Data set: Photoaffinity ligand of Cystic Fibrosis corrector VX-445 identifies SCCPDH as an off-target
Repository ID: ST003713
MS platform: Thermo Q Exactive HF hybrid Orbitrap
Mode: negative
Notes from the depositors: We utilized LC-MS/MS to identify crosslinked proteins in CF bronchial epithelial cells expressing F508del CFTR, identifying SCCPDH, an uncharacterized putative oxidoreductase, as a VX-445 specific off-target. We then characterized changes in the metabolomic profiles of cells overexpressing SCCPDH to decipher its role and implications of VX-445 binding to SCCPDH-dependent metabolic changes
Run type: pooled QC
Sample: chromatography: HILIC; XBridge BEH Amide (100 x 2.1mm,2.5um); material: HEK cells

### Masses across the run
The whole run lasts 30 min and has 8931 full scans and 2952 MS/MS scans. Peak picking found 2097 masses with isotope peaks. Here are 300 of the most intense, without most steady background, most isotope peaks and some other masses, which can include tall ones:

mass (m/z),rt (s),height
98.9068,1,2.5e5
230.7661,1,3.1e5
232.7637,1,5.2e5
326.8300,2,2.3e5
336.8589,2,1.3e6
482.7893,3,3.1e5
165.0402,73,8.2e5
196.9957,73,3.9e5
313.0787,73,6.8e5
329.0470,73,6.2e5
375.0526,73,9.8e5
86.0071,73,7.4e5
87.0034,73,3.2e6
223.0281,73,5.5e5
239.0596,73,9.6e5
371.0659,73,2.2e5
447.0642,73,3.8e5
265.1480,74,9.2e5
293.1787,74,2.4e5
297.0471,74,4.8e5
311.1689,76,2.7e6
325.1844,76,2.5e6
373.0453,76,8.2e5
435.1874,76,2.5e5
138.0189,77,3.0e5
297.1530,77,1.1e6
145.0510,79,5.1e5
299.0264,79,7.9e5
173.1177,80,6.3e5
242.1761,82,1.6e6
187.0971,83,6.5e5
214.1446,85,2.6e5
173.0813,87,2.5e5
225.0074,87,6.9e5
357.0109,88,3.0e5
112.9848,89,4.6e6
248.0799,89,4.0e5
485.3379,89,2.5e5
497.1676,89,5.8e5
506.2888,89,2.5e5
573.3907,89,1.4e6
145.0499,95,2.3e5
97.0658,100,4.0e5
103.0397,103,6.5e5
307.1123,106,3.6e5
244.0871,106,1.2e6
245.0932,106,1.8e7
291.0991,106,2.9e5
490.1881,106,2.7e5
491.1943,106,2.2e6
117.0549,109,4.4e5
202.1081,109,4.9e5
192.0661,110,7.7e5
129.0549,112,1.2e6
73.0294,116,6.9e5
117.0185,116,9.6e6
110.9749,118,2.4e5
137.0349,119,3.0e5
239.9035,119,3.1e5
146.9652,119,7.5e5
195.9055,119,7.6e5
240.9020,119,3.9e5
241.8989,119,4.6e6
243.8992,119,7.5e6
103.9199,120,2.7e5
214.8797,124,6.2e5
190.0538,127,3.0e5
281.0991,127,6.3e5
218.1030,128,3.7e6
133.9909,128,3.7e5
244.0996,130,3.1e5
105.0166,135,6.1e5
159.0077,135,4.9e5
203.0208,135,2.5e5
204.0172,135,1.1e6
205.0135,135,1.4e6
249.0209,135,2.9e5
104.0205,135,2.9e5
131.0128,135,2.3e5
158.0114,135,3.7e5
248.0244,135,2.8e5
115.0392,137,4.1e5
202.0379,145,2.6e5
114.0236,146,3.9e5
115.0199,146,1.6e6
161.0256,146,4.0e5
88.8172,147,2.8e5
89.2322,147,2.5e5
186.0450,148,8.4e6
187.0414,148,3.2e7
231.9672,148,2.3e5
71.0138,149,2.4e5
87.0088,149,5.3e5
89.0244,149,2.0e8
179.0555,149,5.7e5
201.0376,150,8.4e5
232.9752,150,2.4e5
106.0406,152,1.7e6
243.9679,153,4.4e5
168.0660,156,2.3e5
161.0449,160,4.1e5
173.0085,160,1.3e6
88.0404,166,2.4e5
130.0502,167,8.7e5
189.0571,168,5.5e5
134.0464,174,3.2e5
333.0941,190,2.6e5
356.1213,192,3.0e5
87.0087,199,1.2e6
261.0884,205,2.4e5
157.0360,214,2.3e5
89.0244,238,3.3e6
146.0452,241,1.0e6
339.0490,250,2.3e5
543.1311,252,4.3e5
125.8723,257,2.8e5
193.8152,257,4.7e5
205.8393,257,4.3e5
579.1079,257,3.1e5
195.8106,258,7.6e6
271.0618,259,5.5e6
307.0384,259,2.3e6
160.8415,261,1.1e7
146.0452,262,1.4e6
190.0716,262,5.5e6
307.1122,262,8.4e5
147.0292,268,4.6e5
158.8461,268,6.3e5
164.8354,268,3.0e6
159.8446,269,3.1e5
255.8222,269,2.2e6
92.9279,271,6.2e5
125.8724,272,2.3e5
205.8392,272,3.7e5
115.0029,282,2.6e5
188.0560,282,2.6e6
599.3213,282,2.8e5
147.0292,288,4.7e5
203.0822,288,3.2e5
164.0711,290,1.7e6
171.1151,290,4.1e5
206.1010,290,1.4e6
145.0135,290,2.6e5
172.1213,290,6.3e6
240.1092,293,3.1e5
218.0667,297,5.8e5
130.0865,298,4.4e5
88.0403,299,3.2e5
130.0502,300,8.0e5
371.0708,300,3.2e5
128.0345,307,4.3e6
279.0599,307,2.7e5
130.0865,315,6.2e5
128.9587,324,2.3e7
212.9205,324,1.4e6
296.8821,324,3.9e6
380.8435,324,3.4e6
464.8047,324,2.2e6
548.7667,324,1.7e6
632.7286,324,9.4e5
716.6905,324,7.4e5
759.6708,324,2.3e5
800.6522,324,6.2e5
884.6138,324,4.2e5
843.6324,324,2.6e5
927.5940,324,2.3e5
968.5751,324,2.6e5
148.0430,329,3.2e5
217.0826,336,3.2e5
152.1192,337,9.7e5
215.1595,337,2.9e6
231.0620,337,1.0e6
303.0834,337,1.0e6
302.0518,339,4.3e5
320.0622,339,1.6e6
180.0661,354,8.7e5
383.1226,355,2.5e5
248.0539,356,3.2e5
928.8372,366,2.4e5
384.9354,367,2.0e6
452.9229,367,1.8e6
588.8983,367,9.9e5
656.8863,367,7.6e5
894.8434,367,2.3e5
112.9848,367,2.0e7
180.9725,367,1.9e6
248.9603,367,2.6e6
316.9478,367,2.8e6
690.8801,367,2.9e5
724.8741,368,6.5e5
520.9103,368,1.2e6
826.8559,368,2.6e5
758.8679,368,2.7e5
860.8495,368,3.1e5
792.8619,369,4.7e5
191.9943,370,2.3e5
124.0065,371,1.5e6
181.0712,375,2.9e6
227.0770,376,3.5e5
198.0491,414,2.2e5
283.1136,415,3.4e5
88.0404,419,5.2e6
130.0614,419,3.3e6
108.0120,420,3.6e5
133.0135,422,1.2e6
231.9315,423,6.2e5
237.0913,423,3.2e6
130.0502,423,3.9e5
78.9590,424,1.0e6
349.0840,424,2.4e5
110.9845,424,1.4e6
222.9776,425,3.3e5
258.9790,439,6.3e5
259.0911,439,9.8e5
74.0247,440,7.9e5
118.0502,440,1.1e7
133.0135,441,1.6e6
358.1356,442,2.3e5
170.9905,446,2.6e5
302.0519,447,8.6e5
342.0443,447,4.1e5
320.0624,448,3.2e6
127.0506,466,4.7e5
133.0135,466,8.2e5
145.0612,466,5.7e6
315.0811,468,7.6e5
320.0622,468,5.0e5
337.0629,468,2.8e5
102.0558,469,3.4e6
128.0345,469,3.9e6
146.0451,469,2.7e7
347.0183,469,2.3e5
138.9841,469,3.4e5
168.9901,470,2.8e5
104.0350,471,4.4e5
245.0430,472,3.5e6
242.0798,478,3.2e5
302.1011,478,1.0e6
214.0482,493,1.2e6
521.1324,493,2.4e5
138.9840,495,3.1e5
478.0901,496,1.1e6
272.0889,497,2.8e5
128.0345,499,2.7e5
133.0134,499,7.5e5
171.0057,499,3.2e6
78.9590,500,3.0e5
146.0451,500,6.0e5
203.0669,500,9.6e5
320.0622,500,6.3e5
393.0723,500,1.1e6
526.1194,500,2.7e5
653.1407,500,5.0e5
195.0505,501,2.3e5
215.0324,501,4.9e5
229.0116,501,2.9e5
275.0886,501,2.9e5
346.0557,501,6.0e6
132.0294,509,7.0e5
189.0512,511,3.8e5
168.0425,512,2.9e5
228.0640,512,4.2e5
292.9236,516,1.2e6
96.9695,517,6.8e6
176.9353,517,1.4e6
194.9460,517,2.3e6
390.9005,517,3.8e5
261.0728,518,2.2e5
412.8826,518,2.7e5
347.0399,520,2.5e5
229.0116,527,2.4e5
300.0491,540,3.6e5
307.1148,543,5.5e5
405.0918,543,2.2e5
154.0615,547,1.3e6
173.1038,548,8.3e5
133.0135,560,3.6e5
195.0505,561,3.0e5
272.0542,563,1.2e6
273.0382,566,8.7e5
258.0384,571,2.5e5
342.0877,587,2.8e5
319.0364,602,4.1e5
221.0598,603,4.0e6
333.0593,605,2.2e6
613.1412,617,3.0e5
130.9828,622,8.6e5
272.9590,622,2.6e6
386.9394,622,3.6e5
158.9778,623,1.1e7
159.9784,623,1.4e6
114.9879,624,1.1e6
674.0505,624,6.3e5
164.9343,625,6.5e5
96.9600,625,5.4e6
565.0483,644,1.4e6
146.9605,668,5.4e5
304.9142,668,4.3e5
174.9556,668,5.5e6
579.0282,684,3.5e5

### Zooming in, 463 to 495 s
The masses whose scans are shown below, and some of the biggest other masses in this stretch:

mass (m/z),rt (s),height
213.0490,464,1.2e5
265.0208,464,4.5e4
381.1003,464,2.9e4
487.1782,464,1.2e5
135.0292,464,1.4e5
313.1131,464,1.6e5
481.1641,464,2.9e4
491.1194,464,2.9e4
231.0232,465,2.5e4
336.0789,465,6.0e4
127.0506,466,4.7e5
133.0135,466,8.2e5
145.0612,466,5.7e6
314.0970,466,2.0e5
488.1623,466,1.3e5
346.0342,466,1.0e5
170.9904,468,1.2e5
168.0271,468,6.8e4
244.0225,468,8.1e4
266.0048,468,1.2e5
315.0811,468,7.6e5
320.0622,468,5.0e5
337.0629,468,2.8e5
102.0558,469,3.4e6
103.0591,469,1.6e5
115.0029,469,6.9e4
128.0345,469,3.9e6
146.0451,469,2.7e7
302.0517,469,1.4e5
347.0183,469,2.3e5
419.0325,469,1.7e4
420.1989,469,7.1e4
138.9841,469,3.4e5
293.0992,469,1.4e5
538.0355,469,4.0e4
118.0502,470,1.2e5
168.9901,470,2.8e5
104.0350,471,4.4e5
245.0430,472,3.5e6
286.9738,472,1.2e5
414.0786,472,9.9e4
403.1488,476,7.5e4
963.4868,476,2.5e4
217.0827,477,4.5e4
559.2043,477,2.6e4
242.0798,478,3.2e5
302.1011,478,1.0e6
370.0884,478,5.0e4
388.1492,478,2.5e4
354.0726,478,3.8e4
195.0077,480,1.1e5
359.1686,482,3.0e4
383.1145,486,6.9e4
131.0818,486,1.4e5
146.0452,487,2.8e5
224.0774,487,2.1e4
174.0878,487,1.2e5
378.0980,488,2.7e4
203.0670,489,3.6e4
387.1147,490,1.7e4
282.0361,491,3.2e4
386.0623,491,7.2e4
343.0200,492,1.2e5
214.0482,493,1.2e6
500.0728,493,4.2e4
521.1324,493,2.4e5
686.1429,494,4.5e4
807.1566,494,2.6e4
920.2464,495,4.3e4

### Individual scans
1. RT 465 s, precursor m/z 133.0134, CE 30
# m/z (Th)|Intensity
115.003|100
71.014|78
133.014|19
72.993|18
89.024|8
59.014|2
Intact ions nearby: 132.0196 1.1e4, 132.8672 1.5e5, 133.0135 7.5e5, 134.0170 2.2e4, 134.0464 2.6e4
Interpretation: The ion is C4H5O5-. (p = 0.92).
Peaks: 133.014: precursor; 115.003: C4H3O4- loss of H2O; 89.024: C3H5O3- loss of CO2; 72.993: C2HO3- loss of C2H4O2; 71.014: C3H3O2- loss of CH2O3

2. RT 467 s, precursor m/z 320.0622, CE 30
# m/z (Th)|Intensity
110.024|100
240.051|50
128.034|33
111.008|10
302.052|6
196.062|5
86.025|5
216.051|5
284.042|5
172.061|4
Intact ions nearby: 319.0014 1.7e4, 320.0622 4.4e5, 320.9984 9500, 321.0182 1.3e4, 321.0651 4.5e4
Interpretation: C11H14NO10-; most likely C11H15NO10 as [M-H]-. No structure assigned. (p = 1.00).
Peaks: 302.052: C11H12NO9- loss of H2O; 284.042: C11H10NO8- loss of 2 H2O; 240.051: C10H10NO6- loss of CH4O4; 216.051: C8H10NO6-; 196.062: C9H10NO4-; 172.061: C7H10NO4-; 128.034: C5H6NO3-; 111.008: C5H3O3-; 110.024: C5H4NO2-; 86.025: C3H4NO2-
Chance of each structure for C11H15NO10 [M-H]-: O=C(O)CCC(NC(=O)CC(O)(CC(=O)O)C(=O)O)C(=O)O 47%; O=C(O)CCC(NC(=O)C(O)(CC(=O)O)CC(=O)O)C(=O)O 30%; none of these 23%

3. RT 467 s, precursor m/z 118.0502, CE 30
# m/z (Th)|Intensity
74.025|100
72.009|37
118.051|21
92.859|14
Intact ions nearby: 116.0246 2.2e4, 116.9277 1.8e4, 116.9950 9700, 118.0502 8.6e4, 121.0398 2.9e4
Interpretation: C4H8NO3-; most likely C4H9NO3 as [M-H]-. No structure assigned. (p = 0.96).
Peaks: 118.051: precursor; 74.025: C2H4NO2- loss of C2H4O; 72.009: C2H2NO2- loss of C2H6O
Chance of each structure for C4H9NO3 [M-H]-: threonine, CC(O)C(N)C(=O)O 38%; 2,3-dihydroxybutanamide, CC(O)C(O)C(N)=O 26%; O-methylserine, COCC(N)C(=O)O 12%; none of these 24%

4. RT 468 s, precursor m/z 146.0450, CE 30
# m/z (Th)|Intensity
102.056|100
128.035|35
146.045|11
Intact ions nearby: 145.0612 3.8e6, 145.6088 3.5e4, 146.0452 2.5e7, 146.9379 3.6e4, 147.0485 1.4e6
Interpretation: The ion is C5H8NO4-. (p = 1.00).
Peaks: 146.045: precursor; 128.035: C5H6NO3- loss of H2O; 102.056: C4H8NO2- loss of CO2

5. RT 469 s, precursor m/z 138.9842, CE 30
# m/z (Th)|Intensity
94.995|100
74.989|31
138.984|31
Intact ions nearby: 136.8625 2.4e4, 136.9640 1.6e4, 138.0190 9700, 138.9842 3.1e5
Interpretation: C3HF2O4-; most likely C3H2F2O4 as [M-H]-. No structure assigned. (p = 0.97).
Peaks: 138.984: precursor; 94.995: C2HF2O2- loss of CO2; 74.989: C2FO2- loss of CHFO2
Chance of each structure for C3H2F2O4 [M-H]-: 2,2-difluoropropanedioic acid, O=C(O)C(F)(F)C(=O)O 41%; none of these 59%

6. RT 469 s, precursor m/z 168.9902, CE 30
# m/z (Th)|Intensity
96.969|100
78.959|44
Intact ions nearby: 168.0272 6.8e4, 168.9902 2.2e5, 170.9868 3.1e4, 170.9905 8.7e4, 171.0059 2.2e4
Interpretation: C3H6O6P-; most likely C3H7O6P as [M-H]-. No structure assigned. (p = 0.99).
Peaks: 96.969: H2O4P- loss of C3H4O2; 78.959: O3P- loss of C3H6O3
Chance of each structure for C3H7O6P [M-H]-: Dihydroxyacetone phosphate, O=C(CO)COP(=O)(O)O 38%; Glyceraldehyde 3-phosphate, O=CC(O)COP(=O)(O)O 18%; [(E)-2,3-dihydroxyprop-1-enyl] dihydrogen phosphate, O=P(O)(O)OC=C(O)CO 8%; none of these 36%

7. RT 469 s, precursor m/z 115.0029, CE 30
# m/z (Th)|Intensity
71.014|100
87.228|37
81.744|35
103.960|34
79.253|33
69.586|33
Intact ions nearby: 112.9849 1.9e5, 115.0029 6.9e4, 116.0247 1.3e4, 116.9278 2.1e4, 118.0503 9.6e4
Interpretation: Best ion formula, uncertain: C4H3O4-. Another ion of the same compound would help confirm this. Some main peaks are unassigned, so the spectrum may be mixed.

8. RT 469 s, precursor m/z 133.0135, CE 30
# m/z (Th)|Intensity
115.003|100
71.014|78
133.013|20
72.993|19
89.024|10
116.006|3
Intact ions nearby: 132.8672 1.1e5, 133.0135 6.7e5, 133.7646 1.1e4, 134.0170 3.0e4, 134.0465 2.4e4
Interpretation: The ion is C4H5O5-. (p = 0.92).
Peaks: 133.013: precursor; 115.003: C4H3O4- loss of H2O; 89.024: C3H5O3- loss of CO2; 72.993: C2HO3- loss of C2H4O2; 71.014: C3H3O2- loss of CH2O3

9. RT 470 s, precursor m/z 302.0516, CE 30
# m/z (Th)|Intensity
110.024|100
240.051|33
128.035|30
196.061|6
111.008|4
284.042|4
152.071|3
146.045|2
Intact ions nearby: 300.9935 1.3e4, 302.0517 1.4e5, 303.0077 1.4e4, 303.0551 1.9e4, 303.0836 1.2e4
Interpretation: Appears at about the same time as scan 2, and together they fit one molecule, C11H15NO10, as [M-H]- there and [M-H-H2O]- here. That would make the ion C11H12NO9-.
Peaks: 240.051: C10H10NO6- loss of CH2O3; 196.061: C9H10NO4-; 128.035: C5H6NO3-; 110.024: C5H4NO2-
Chance of each structure for C11H13NO9 [M-H]-: O=C(O)CCC(C(=O)O)N1C(=O)CC(O)(CC(=O)O)C1=O 12%; O=C(O)C=C(CC(=O)NC(CCC(=O)O)C(=O)O)C(=O)O (in silico) 11%; none of these 77%

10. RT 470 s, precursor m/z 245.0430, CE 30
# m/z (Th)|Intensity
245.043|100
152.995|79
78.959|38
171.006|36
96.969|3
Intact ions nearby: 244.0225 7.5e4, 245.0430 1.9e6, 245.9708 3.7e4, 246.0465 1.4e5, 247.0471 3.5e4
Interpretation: The ion is C6H14O8P-. (p = 1.00).
Peaks: 245.043: precursor; 171.006: C3H8O6P- loss of C3H6O2; 152.995: C3H6O5P- loss of C3H8O3; 78.959: O3P-

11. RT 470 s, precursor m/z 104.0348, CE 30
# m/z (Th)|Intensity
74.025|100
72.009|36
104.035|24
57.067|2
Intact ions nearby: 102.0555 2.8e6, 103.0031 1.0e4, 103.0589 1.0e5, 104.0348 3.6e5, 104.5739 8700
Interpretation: C3H6NO3-; most likely C3H7NO3 as [M-H]-. No structure assigned. (p = 0.90).
Peaks: 104.035: precursor; 74.025: C2H4NO2- loss of CH2O; 72.009: C2H2NO2- loss of CH4O
Chance of each structure for C3H7NO3 [M-H]-: SERINE, NC(CO)C(=O)O 16%; 2,3-dihydroxypropanamide, NC(=O)C(O)CO 5%; none of these 79%

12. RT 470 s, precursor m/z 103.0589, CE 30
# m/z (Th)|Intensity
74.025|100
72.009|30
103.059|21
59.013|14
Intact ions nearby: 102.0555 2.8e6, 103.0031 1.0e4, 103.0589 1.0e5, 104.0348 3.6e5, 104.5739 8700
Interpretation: Best ion formula, uncertain: C5H11S-. Some main peaks are unassigned, so the spectrum may be mixed.

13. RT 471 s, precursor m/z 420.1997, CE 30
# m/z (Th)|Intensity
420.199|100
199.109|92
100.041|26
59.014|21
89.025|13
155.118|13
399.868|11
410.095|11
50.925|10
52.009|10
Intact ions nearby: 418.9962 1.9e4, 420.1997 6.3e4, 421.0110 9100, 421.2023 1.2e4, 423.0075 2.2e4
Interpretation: C17H30N3O9-; most likely C17H31N3O9 as [M-H]-. No structure assigned. (p = 0.93).
Peaks: 420.199: precursor; 199.109: C9H15N2O3-; 155.118: C8H15N2O-; 100.041: C4H6NO2-; 89.025: C3H5O3-; 59.014: C2H3O2-
Chance of each structure for C17H31N3O9 [M-H]-: CC(=O)NC1C(OC(C)C(NC(=O)C(N)C(C)C)C(=O)O)OC(CO)C(O)C1O (in silico) 7%; CC(=O)NC1C(OC(C)C(N)C(=O)NC(C(=O)O)C(C)C)OC(CO)C(O)C1O (in silico) 5%; none of these 88%

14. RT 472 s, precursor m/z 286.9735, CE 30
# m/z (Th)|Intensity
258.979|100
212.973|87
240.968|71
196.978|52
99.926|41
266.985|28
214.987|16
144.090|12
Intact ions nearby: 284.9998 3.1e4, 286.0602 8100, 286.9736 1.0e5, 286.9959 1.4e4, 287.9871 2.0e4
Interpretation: Likely inorganic or metal-containing ion. (p = 0.80)

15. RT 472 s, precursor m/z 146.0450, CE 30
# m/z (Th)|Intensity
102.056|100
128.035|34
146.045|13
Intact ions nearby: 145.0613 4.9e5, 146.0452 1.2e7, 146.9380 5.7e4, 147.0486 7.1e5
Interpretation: C5H9NO4, seen as [M-H]-; assigned to glutamic acid, NC(CCC(=O)O)C(=O)O. (p = 0.96).
Peaks: 146.045: precursor; 128.035: C5H6NO3- loss of H2O; 102.056: C4H8NO2- loss of CO2
Chance of each structure for C5H9NO4 [M-H]-: glutamic acid, NC(CCC(=O)O)C(=O)O 96%; none of these 4%

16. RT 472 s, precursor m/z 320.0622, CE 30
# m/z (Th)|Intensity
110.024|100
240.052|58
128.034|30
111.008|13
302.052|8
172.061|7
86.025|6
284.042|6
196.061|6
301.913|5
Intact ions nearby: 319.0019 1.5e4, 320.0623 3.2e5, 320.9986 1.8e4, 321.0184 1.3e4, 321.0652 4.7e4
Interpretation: C11H14NO10-; most likely C11H15NO10 as [M-H]-. No structure assigned. (p = 1.00).
Peaks: 302.052: C11H12NO9- loss of H2O; 284.042: C11H10NO8- loss of 2 H2O; 240.052: C10H10NO6- loss of CH4O4; 196.061: C9H10NO4-; 172.061: C7H10NO4-; 128.034: C5H6NO3-; 111.008: C5H3O3-; 110.024: C5H4NO2-; 86.025: C3H4NO2-
Chance of each structure for C11H15NO10 [M-H]-: O=C(O)CCC(NC(=O)CC(O)(CC(=O)O)C(=O)O)C(=O)O 47%; O=C(O)CCC(NC(=O)C(O)(CC(=O)O)CC(=O)O)C(=O)O 30%; none of these 23%

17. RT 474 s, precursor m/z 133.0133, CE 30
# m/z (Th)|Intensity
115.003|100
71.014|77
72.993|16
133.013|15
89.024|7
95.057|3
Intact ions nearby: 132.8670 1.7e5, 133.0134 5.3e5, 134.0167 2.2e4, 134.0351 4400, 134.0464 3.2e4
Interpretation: The ion is C4H5O5-. (p = 0.92).
Peaks: 133.013: precursor; 115.003: C4H3O4- loss of H2O; 89.024: C3H5O3- loss of CO2; 72.993: C2HO3- loss of C2H4O2; 71.014: C3H3O2- loss of CH2O3

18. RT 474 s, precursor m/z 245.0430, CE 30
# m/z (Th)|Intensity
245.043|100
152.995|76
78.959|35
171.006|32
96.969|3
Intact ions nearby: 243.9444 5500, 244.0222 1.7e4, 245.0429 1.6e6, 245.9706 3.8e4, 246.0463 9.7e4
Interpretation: The ion is C6H14O8P-. (p = 1.00).
Peaks: 245.043: precursor; 171.006: C3H8O6P- loss of C3H6O2; 152.995: C3H6O5P- loss of C3H8O3; 78.959: O3P-

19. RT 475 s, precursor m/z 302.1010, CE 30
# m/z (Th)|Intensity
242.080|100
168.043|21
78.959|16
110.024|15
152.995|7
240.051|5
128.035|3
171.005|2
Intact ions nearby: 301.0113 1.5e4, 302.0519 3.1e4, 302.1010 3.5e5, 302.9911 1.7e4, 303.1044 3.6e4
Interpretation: The ion is C9H21NO8P-. (p = 1.00).
Peaks: 242.080: C7H17NO6P- loss of C2H4O2; 168.043: C4H11NO4P-; 152.995: C3H6O5P-; 110.024: C5H4NO2-; 78.959: O3P-
Chance of each structure: Glycero-3-phosphocholine, C[N+](C)(C)CCOP(=O)([O-])OCC(O)CO as [M+HCOO]- 28%; CN(C)CCOP(=O)(O)OCC(O)CO as [M+CH3COO]- 9%; beta-glycerylphosphocholine, C[N+](C)(C)CCOP(=O)([O-])OC(CO)CO as [M+HCOO]- 5%; none of these 58%

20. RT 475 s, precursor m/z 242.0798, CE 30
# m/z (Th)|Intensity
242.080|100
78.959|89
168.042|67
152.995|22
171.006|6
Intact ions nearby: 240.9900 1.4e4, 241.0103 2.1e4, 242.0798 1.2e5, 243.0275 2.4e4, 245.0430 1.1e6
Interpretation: Comes out with scan 19, which has this ion among its fragments, so it may be a piece formed before the scan. Going by this scan only: The ion is C7H17NO6P-. (p = 1.00).
Peaks: 242.080: precursor; 171.006: C3H8O6P- loss of C4H9N; 168.042: C4H11NO4P- loss of C3H6O2; 152.995: C3H6O5P- loss of C4H11NO; 78.959: O3P-

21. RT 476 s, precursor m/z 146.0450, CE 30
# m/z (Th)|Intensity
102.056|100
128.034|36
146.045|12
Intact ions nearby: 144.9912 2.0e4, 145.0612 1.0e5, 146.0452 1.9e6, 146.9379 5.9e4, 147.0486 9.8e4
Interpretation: The ion is C5H8NO4-. (p = 1.00).
Peaks: 146.045: precursor; 128.034: C5H6NO3- loss of H2O; 102.056: C4H8NO2- loss of CO2

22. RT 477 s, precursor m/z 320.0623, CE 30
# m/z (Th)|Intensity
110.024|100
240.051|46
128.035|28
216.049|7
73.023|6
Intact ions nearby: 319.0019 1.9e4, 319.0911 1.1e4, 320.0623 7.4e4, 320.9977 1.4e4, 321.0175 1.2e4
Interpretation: C11H14NO10-; most likely C11H15NO10 as [M-H]-. No structure assigned. (p = 0.98).
Peaks: 240.051: C10H10NO6- loss of CH4O4; 216.049: C8H10NO6-; 128.035: C5H6NO3-; 110.024: C5H4NO2-
Chance of each structure for C11H15NO10 [M-H]-: O=C(O)CCC(NC(=O)CC(O)(CC(=O)O)C(=O)O)C(=O)O 47%; O=C(O)CCC(NC(=O)C(O)(CC(=O)O)CC(=O)O)C(=O)O 30%; none of these 23%

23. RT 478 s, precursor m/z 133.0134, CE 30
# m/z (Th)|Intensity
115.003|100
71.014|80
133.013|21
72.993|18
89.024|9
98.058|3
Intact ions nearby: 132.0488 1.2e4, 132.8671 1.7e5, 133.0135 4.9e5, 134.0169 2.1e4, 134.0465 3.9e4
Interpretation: The ion is C4H5O5-. (p = 0.92).
Peaks: 133.013: precursor; 115.003: C4H3O4- loss of H2O; 89.024: C3H5O3- loss of CO2; 72.993: C2HO3- loss of C2H4O2; 71.014: C3H3O2- loss of CH2O3

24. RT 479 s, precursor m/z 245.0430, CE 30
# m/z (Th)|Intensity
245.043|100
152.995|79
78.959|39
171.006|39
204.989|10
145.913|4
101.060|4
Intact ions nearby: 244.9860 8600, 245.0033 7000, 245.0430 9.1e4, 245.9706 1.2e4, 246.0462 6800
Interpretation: The ion is C6H14O8P-. (p = 1.00).
Peaks: 245.043: precursor; 171.006: C3H8O6P- loss of C3H6O2; 152.995: C3H6O5P- loss of C3H8O3; 101.060: C5H9O2-; 78.959: O3P-

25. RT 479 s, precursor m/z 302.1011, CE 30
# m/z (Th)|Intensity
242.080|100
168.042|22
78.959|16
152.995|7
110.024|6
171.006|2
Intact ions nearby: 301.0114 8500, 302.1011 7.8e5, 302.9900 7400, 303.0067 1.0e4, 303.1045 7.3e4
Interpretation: The ion is C9H21NO8P-. (p = 1.00).
Peaks: 242.080: C7H17NO6P- loss of C2H4O2; 168.042: C4H11NO4P-; 152.995: C3H6O5P-; 110.024: C5H4NO2-; 78.959: O3P-
Chance of each structure: Glycero-3-phosphocholine, C[N+](C)(C)CCOP(=O)([O-])OCC(O)CO as [M+HCOO]- 28%; CN(C)CCOP(=O)(O)OCC(O)CO as [M+CH3COO]- 9%; beta-glycerylphosphocholine, C[N+](C)(C)CCOP(=O)([O-])OC(CO)CO as [M+HCOO]- 5%; none of these 58%

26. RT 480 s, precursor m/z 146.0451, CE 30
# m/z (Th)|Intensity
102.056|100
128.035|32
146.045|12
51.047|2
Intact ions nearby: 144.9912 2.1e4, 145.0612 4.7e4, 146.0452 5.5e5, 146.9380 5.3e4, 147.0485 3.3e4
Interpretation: The ion is C5H8NO4-. (p = 0.99). Likely class: Carboxylic acids and derivatives.
Peaks: 146.045: precursor; 128.035: C5H6NO3- loss of H2O; 102.056: C4H8NO2- loss of CO2

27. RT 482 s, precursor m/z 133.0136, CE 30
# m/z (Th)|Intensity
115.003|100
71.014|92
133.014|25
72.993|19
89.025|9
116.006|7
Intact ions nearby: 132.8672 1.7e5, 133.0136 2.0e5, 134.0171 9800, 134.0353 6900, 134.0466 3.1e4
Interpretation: The ion is C4H5O5-. (p = 0.92).
Peaks: 133.014: precursor; 115.003: C4H3O4- loss of H2O; 89.025: C3H5O3- loss of CO2; 72.993: C2HO3- loss of C2H4O2; 71.014: C3H3O2- loss of CH2O3

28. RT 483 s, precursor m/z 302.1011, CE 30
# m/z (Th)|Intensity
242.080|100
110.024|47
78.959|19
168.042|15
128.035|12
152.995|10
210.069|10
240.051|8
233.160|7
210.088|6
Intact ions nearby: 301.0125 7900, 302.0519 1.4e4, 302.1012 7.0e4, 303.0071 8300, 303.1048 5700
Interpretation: The ion is C9H21NO8P-. (p = 1.00).
Peaks: 242.080: C7H17NO6P- loss of C2H4O2; 210.088: C7H17NO4P- loss of C2H4O4; 168.042: C4H11NO4P-; 152.995: C3H6O5P-; 128.035: C5H6NO3-; 110.024: C5H4NO2-; 78.959: O3P-
Chance of each structure: Glycero-3-phosphocholine, C[N+](C)(C)CCOP(=O)([O-])OCC(O)CO as [M+HCOO]- 28%; CN(C)CCOP(=O)(O)OCC(O)CO as [M+CH3COO]- 9%; beta-glycerylphosphocholine, C[N+](C)(C)CCOP(=O)([O-])OC(CO)CO as [M+HCOO]- 5%; none of these 58%

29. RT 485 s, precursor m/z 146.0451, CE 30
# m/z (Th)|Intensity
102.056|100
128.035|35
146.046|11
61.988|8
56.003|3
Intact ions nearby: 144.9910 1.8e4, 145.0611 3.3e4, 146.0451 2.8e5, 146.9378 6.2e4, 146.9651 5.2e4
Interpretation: The ion is C5H8NO4-. (p = 1.00). Likely class: Carboxylic acids and derivatives.
Peaks: 146.046: precursor; 128.035: C5H6NO3- loss of H2O; 102.056: C4H8NO2- loss of CO2

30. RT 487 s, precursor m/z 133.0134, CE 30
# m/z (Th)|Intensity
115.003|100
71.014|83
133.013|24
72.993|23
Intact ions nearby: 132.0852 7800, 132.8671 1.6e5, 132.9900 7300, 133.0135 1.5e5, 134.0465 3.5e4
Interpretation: The ion is C4H5O5-. (p = 0.92).
Peaks: 133.013: precursor; 115.003: C4H3O4- loss of H2O; 72.993: C2HO3- loss of C2H4O2; 71.014: C3H3O2- loss of CH2O3

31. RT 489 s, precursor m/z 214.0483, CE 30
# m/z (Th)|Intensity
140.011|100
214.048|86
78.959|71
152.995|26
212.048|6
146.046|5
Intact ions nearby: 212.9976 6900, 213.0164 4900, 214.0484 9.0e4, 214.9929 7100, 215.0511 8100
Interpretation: The ion is C5H13NO6P-. (p = 1.00).
Peaks: 214.048: precursor; 152.995: C3H6O5P- loss of C2H7NO; 140.011: C2H7NO4P- loss of C3H6O2; 78.959: O3P-

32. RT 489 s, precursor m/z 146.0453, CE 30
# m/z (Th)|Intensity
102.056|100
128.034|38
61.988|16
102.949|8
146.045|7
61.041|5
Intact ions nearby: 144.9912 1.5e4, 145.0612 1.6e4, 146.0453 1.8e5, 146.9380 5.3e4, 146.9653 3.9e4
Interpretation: The ion is C5H8NO4-. (p = 1.00). Likely class: Carboxylic acids and derivatives.
Peaks: 146.045: precursor; 128.034: C5H6NO3- loss of H2O; 102.056: C4H8NO2- loss of CO2

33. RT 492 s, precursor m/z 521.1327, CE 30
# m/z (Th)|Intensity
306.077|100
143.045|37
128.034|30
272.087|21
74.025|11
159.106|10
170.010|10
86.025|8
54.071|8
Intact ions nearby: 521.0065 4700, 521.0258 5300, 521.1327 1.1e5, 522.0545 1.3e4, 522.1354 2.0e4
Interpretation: No annotation.

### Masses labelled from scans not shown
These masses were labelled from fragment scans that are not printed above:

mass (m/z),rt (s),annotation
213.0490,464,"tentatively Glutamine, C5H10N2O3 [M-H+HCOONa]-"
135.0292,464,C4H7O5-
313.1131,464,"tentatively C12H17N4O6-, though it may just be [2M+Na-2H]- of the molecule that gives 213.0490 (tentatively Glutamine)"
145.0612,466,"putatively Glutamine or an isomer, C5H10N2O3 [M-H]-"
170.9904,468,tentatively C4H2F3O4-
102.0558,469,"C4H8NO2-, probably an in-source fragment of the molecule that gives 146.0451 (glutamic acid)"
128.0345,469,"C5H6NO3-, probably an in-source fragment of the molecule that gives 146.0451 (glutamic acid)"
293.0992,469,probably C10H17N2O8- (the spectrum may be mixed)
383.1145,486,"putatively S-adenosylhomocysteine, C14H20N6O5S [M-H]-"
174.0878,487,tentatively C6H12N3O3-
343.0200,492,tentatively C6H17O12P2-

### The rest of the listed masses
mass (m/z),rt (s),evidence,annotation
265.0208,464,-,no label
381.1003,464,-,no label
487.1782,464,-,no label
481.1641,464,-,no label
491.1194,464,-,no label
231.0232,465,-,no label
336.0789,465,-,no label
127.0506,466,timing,probably [M-H-H2O]- of the molecule that gives 145.0612 (putatively Glutamine or an isomer)
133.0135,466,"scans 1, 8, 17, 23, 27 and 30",C4H5O5-
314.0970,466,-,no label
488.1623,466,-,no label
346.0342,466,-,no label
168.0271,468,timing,probably [M+Na-2H]- of the molecule that gives 146.0451 (glutamic acid)
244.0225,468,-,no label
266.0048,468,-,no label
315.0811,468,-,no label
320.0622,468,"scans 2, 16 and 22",probably C11H15NO10 [M-H]-
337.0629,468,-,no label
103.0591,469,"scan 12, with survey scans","probably an isotope peak of 102.0558, and not the ion that its scan alone suggests"
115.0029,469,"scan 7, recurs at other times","tentatively C4H3O4- (the spectrum may be mixed) (perhaps background, or a peak's tail)"
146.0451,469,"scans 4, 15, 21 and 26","glutamic acid, C5H9NO4 [M-H]-"
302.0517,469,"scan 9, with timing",probably [M-H-H2O]- of the molecule that gives 320.0622 (C11H15NO10)
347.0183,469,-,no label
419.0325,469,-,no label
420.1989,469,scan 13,probably C17H31N3O9 [M-H]-
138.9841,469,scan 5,probably C3H2F2O4 [M-H]-
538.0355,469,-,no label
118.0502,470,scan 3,probably C4H9NO3 [M-H]-
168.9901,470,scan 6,probably C3H7O6P [M-H]-
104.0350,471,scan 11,probably C3H7NO3 [M-H]-
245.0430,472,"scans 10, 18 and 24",C6H14O8P-
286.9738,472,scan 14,probably an inorganic or metal-containing ion
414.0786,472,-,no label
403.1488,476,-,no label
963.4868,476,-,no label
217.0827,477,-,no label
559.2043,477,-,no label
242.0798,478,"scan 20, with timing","C7H17NO6P-, probably an in-source fragment of the molecule that gives 302.1011 (C9H21NO8P-)"
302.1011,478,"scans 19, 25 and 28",C9H21NO8P-
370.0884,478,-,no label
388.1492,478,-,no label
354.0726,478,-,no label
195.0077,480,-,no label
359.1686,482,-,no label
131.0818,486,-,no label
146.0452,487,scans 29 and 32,C5H8NO4-
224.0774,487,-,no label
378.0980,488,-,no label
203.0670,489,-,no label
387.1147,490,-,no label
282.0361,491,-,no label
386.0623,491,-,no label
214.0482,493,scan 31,C5H13NO6P-
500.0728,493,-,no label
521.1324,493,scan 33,no label
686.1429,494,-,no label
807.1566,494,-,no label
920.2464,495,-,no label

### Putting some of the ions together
- At 466 s, 2 masses probably come from one molecule, putatively Glutamine or an isomer (C5H10N2O3): 145.0612 [M-H]- and 127.0506 [M-H-H2O]-.
- At 468 s, 2 masses probably come from one molecule, C11H15NO10: 320.0622 [M-H]- and 302.0517 [M-H-H2O]-.
- At 469 s, 4 masses probably come from one molecule, glutamic acid (C5H9NO4): 146.0451 [M-H]-, 168.0271 [M+Na-2H]-, 102.0558 fragment and 128.0345 fragment.